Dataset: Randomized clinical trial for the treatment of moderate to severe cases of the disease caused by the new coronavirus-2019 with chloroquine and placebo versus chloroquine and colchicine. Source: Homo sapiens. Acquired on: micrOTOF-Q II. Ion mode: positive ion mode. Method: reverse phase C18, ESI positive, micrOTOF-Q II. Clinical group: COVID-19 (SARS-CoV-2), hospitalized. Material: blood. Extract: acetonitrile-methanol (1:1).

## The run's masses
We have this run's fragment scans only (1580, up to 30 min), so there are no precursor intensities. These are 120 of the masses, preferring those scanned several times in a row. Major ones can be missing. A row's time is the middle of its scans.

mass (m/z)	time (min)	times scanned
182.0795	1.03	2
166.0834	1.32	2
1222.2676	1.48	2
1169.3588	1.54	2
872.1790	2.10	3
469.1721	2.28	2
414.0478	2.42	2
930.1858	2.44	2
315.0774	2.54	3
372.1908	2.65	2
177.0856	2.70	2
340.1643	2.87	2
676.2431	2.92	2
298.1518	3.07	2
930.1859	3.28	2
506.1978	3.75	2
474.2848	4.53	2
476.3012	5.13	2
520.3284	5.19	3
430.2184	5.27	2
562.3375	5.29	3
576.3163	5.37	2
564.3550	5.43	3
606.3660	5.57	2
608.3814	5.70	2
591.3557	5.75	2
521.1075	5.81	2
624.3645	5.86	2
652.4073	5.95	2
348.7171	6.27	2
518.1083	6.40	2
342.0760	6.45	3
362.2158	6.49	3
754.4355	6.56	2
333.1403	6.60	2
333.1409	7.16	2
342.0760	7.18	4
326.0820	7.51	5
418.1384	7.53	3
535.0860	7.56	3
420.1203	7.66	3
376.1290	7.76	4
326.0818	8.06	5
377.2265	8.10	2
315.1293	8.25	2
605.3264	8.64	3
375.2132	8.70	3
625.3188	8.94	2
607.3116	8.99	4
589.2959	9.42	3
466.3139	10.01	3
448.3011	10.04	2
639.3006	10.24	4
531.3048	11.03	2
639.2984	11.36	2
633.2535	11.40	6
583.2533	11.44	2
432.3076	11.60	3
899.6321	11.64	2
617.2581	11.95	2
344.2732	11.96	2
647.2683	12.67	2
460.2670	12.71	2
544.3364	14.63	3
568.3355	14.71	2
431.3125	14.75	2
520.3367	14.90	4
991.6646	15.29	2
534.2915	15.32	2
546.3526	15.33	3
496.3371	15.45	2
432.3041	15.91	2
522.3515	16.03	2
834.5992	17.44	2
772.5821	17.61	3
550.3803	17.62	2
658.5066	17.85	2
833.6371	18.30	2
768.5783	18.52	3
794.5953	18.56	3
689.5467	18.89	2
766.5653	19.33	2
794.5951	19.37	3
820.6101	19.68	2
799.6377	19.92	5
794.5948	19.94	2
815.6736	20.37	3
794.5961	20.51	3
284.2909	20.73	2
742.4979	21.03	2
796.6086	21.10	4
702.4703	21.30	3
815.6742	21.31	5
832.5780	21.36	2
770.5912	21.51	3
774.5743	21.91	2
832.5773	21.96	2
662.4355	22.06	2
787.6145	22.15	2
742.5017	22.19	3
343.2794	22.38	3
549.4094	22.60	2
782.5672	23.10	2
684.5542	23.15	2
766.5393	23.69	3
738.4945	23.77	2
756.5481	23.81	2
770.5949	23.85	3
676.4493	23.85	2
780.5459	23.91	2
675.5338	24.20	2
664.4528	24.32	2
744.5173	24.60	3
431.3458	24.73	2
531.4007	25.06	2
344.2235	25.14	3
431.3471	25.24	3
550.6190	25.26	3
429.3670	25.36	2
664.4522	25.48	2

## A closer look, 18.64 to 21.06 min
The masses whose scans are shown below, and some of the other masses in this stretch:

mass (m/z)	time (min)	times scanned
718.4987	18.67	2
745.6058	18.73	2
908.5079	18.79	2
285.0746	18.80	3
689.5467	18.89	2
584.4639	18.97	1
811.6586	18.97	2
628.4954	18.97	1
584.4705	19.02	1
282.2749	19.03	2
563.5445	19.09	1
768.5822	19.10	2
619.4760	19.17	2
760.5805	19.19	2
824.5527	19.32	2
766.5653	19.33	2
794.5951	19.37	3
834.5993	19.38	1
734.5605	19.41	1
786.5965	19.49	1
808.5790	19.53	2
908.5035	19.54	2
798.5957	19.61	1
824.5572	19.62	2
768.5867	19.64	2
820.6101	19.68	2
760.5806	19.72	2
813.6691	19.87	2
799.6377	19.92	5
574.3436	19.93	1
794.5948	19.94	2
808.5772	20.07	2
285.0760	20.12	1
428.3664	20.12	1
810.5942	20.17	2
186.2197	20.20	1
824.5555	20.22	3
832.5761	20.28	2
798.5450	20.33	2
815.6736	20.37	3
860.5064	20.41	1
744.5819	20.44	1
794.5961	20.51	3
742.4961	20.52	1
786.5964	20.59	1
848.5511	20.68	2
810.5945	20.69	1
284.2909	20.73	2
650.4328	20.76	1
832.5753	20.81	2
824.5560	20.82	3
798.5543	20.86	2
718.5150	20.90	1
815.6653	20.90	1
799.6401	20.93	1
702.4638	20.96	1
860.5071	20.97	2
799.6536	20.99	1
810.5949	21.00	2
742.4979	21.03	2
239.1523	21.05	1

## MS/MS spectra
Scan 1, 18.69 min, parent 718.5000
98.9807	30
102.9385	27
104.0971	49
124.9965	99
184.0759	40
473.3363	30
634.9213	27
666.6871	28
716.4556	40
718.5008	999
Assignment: Ion formula probably C38H73NO9P+.

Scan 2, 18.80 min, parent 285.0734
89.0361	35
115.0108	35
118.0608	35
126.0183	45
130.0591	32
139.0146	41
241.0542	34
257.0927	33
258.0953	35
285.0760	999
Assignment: Losses from the precursor: C6H10O4 to 139.0146. Small ions: 126.0183 C5H4NO3+.

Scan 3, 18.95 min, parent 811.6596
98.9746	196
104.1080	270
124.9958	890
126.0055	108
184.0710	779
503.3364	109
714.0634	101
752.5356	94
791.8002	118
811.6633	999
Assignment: Ion formula probably C47H92N2O6P+. This scan alone may not settle the call.
Peak assignments: 811.6633 = C47H92N2O6P+ precursor | 184.0710 = C5H15NO4P+ | 104.1080 = C5H14NO+

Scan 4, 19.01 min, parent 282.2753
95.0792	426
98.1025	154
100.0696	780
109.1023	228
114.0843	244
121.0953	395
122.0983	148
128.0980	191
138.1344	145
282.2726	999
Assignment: No confident match or formula.

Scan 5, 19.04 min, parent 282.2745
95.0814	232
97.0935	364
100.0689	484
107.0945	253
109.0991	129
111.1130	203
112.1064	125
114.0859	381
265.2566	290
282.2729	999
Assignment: Unassigned.

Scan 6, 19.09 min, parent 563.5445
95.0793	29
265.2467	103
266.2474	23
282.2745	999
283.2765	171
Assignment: Ion formula probably C36H71N2O2+. This scan alone may not settle the call. Some main peaks are unassigned, so the spectrum may be mixed.

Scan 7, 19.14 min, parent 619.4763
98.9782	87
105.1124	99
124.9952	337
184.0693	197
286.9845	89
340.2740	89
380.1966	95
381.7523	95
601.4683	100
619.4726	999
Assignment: Ion formula probably C33H68N2O6P+.

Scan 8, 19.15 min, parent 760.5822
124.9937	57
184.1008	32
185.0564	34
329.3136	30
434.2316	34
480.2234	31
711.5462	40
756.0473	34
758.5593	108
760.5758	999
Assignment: Ion formula probably C42H83NO8P+.

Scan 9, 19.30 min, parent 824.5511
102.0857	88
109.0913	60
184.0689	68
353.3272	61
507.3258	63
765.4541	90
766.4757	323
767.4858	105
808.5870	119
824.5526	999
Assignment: Ion formula probably C44H84KNO8P+. This ion alone may not settle the call.

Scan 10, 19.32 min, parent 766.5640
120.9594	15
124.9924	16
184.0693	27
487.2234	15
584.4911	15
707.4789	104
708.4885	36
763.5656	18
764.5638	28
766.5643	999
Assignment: Ion formula probably C44H81NO7P+. This scan alone may not settle the call.

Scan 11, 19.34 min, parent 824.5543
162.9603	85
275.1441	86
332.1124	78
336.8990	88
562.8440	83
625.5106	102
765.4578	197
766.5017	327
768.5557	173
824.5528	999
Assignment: Ion formula probably C44H84KNO8P+. This ion alone may not settle the call.

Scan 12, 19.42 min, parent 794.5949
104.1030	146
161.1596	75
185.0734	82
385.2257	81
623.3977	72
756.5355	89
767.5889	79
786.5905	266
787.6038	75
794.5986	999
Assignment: Losses from the precursor: HCN to 767.5889.

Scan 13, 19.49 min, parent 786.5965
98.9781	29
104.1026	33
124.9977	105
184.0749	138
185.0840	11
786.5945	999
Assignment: Lipid: PC 36:2 (C44H84NO8P, [M+H]+).
Peak assignments: 786.5945 = C44H85NO8P+ precursor | 184.0749 = C12H10NO+

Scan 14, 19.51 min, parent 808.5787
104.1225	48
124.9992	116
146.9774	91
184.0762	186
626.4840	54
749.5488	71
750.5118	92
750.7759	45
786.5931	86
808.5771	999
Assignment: Composition C44H84NNaO8P+; not identified further. This ion alone may not settle the call.

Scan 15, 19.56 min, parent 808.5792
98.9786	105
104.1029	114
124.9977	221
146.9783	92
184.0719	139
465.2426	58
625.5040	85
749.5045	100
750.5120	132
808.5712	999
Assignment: Composition C44H84NNaO8P+; not identified further. This ion alone may not settle the call.

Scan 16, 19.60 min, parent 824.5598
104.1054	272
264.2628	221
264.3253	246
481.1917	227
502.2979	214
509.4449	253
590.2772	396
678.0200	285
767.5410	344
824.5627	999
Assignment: Small ions: 104.1054 C5H14NO+.

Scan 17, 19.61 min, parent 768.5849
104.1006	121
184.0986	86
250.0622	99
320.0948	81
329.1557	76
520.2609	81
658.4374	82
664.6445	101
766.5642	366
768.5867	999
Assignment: Ion formula probably C44H83NO7P+. This scan alone may not settle the call.

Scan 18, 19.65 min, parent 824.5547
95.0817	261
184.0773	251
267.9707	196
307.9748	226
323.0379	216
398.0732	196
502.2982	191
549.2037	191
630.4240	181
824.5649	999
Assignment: Ion formula probably C44H84KNO8P+. This ion alone may not settle the call.

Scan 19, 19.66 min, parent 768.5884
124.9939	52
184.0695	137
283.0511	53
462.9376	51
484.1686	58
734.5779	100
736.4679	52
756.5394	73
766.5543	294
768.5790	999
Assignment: Ion formula probably C44H83NO7P+.

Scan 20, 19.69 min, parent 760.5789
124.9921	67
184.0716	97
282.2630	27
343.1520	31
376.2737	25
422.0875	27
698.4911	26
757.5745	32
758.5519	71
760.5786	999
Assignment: phosphatidylcholine; PC 34:1; C42H82NO8P; [M+H]+.
Peak assignments: 760.5786 = C42H83NO8P+ precursor | 184.0716 = C5H15NO4P+

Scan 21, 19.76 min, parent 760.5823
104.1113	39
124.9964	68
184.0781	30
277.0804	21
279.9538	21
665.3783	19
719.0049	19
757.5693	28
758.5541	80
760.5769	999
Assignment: Composition C42H83NO8P+; not identified further.

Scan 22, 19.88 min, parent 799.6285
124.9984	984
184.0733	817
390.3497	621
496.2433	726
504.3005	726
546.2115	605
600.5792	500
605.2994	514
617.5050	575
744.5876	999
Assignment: Ion formula probably C45H88N2O7P+.

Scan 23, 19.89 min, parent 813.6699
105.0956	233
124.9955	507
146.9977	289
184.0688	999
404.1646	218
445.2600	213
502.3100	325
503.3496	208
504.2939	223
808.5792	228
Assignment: Ion formula probably C47H92N2O6P+. The selected precursor is its M+2 isotope peak.

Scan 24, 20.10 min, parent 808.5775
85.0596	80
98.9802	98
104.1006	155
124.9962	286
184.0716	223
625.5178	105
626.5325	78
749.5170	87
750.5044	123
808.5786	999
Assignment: Ion formula probably C46H83NO8P+. This scan alone may not settle the call.

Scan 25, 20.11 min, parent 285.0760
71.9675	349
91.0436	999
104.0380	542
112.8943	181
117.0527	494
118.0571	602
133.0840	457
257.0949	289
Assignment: Small ions: 117.0527 C5H9O3+.

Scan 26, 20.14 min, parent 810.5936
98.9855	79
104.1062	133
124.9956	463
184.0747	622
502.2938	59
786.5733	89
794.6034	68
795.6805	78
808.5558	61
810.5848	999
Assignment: PC 38:4, C46H84NO8P, [M+H]+; phosphatidylcholine by its class-specific fragments.
Peak assignments: 502.2938 = C25H45NO7P+ | 184.0747 = C12H10NO+ | 104.1062 = C5H14NO+

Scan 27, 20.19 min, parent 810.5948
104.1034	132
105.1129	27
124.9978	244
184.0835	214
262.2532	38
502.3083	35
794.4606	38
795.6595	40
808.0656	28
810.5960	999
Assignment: Probably PC 38:4, C46H84NO8P, as [M+H]+.
Peak assignments: 810.5960 = C46H85NO8P+ precursor | 262.2532 = C18H32N+ | 124.9978 = C2H6O4P+

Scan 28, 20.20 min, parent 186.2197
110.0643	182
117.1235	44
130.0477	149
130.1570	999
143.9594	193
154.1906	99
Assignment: Ion formula probably C12H28N+.
Peak assignments: 130.1570 = C8H20N+ loss of C4H8

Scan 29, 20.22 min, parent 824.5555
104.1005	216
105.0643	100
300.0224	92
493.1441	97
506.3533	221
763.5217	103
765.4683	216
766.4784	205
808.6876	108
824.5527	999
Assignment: Ion formula probably C44H84KNO8P+. This ion alone may not settle the call.

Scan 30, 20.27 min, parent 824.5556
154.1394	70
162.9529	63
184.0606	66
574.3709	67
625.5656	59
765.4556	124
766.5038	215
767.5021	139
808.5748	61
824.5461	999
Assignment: Ion formula probably C44H84KNO8P+. This ion alone may not settle the call.

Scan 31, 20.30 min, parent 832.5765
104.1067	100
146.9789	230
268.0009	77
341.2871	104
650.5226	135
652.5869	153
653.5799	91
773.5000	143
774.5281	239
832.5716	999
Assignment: Losses from the precursor: C3H9N to 773.5000. Small ions: 104.1067 C5H14NO+.

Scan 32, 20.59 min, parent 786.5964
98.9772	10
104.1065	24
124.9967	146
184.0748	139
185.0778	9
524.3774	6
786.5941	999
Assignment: [M+H]+ of PC 36:2, C44H84NO8P (rule-based lipid annotation).
Peak assignments: 786.5941 = C44H85NO8P+ precursor | 184.0748 = C12H10NO+ | 104.1065 = C5H14NO+

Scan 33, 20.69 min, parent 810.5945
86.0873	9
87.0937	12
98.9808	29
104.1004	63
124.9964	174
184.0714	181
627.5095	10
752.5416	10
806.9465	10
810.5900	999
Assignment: Lipid: PC 38:4 (C46H84NO8P, [M+H]+).
Peak assignments: 810.5900 = C46H85NO8P+ precursor | 184.0714 = C5H15NO4P+

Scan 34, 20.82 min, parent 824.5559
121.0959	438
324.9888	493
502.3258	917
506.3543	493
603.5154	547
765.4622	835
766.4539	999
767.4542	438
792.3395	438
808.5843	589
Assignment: Ion formula probably C44H84KNO8P+. This ion alone may not settle the call. Some main peaks are unassigned, so the spectrum may be mixed.

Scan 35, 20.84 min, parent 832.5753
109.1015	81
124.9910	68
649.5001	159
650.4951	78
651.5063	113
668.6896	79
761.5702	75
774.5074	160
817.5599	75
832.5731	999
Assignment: Small ions: 109.1015 C8H13+.

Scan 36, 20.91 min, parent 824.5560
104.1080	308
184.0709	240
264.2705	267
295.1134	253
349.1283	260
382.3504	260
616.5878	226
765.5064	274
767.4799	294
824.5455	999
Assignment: Ion formula probably C44H84KNO8P+. This ion alone may not settle the call.

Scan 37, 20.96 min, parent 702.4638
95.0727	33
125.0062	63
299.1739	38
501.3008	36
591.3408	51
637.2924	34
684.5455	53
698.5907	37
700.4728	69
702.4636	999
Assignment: No confident match or formula.

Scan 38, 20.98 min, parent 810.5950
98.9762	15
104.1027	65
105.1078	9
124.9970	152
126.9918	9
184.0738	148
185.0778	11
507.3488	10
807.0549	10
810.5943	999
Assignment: phosphatidylcholine; PC 38:4; C46H84NO8P; [M+H]+.

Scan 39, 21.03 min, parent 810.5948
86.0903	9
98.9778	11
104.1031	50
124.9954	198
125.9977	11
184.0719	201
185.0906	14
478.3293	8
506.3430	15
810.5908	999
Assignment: Lipid: PC 38:4 (C46H84NO8P, [M+H]+). Sum composition; the individual chains are not resolved.
Peak assignments: 810.5908 = C46H85NO8P+ precursor | 478.3293 = C24H49NO6P+ | 184.0719 = C5H15NO4P+

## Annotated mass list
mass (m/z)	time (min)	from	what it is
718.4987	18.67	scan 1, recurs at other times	tentatively C38H73NO9P+ (perhaps background, or a peak's tail)
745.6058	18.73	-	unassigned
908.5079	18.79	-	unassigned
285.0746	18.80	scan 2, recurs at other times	unassigned (perhaps background, or a peak's tail)
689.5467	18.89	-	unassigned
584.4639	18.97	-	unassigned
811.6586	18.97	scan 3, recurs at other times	tentatively C47H92N2O6P+ (perhaps background, or a peak's tail)
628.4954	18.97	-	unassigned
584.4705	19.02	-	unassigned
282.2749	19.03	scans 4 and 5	unassigned
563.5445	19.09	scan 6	tentatively C36H71N2O2+ (the spectrum may be mixed)
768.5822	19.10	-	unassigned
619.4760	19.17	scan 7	tentatively C33H68N2O6P+
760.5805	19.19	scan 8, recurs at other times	tentatively C42H83NO8P+ (perhaps background, or a peak's tail)
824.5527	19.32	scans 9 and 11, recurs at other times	tentatively C44H84KNO8P+ (perhaps background, or a peak's tail)
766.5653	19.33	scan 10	tentatively C44H81NO7P+
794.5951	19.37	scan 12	unassigned
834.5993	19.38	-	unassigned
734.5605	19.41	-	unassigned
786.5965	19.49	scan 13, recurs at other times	PC 36:2, C44H84NO8P [M+H]+ (perhaps background, or a peak's tail)
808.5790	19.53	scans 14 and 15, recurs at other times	probably C44H84NNaO8P+ (perhaps background, or a peak's tail)
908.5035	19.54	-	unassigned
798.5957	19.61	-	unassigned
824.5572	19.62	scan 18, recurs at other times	tentatively C44H84KNO8P+ (perhaps background, or a peak's tail)
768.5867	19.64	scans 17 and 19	tentatively C44H83NO7P+
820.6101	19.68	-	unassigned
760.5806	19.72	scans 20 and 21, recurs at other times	PC 34:1, C42H82NO8P [M+H]+ (perhaps background, or a peak's tail)
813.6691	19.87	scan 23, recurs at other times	perhaps an isotope peak of C47H92N2O6P+ (perhaps background, or a peak's tail)
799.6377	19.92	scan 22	tentatively C45H88N2O7P+
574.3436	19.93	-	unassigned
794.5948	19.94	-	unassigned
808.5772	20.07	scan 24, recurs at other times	tentatively C46H83NO8P+ (perhaps background, or a peak's tail)
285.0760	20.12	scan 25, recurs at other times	unassigned (perhaps background, or a peak's tail)
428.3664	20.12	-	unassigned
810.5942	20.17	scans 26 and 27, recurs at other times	PC 38:4, C46H84NO8P [M+H]+ (perhaps background, or a peak's tail)
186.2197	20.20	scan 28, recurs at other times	tentatively C12H28N+ (perhaps background, or a peak's tail)
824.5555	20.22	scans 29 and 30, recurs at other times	tentatively C44H84KNO8P+ (perhaps background, or a peak's tail)
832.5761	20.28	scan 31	unassigned
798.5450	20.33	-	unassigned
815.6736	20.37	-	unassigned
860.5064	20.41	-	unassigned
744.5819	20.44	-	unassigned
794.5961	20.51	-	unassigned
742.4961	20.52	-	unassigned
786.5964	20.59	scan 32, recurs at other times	PC 36:2, C44H84NO8P [M+H]+ (perhaps background, or a peak's tail)
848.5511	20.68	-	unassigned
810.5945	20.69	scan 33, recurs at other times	PC 38:4, C46H84NO8P [M+H]+ (perhaps background, or a peak's tail)
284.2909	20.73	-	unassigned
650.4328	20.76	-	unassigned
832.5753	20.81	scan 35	unassigned
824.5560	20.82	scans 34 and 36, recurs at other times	tentatively C44H84KNO8P+ (the spectrum may be mixed) (perhaps background, or a peak's tail)
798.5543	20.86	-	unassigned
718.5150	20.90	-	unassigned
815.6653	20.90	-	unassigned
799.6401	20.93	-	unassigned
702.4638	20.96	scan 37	unassigned
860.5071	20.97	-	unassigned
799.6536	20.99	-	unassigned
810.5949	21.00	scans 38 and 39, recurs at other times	PC 38:4, C46H84NO8P [M+H]+ (perhaps background, or a peak's tail)
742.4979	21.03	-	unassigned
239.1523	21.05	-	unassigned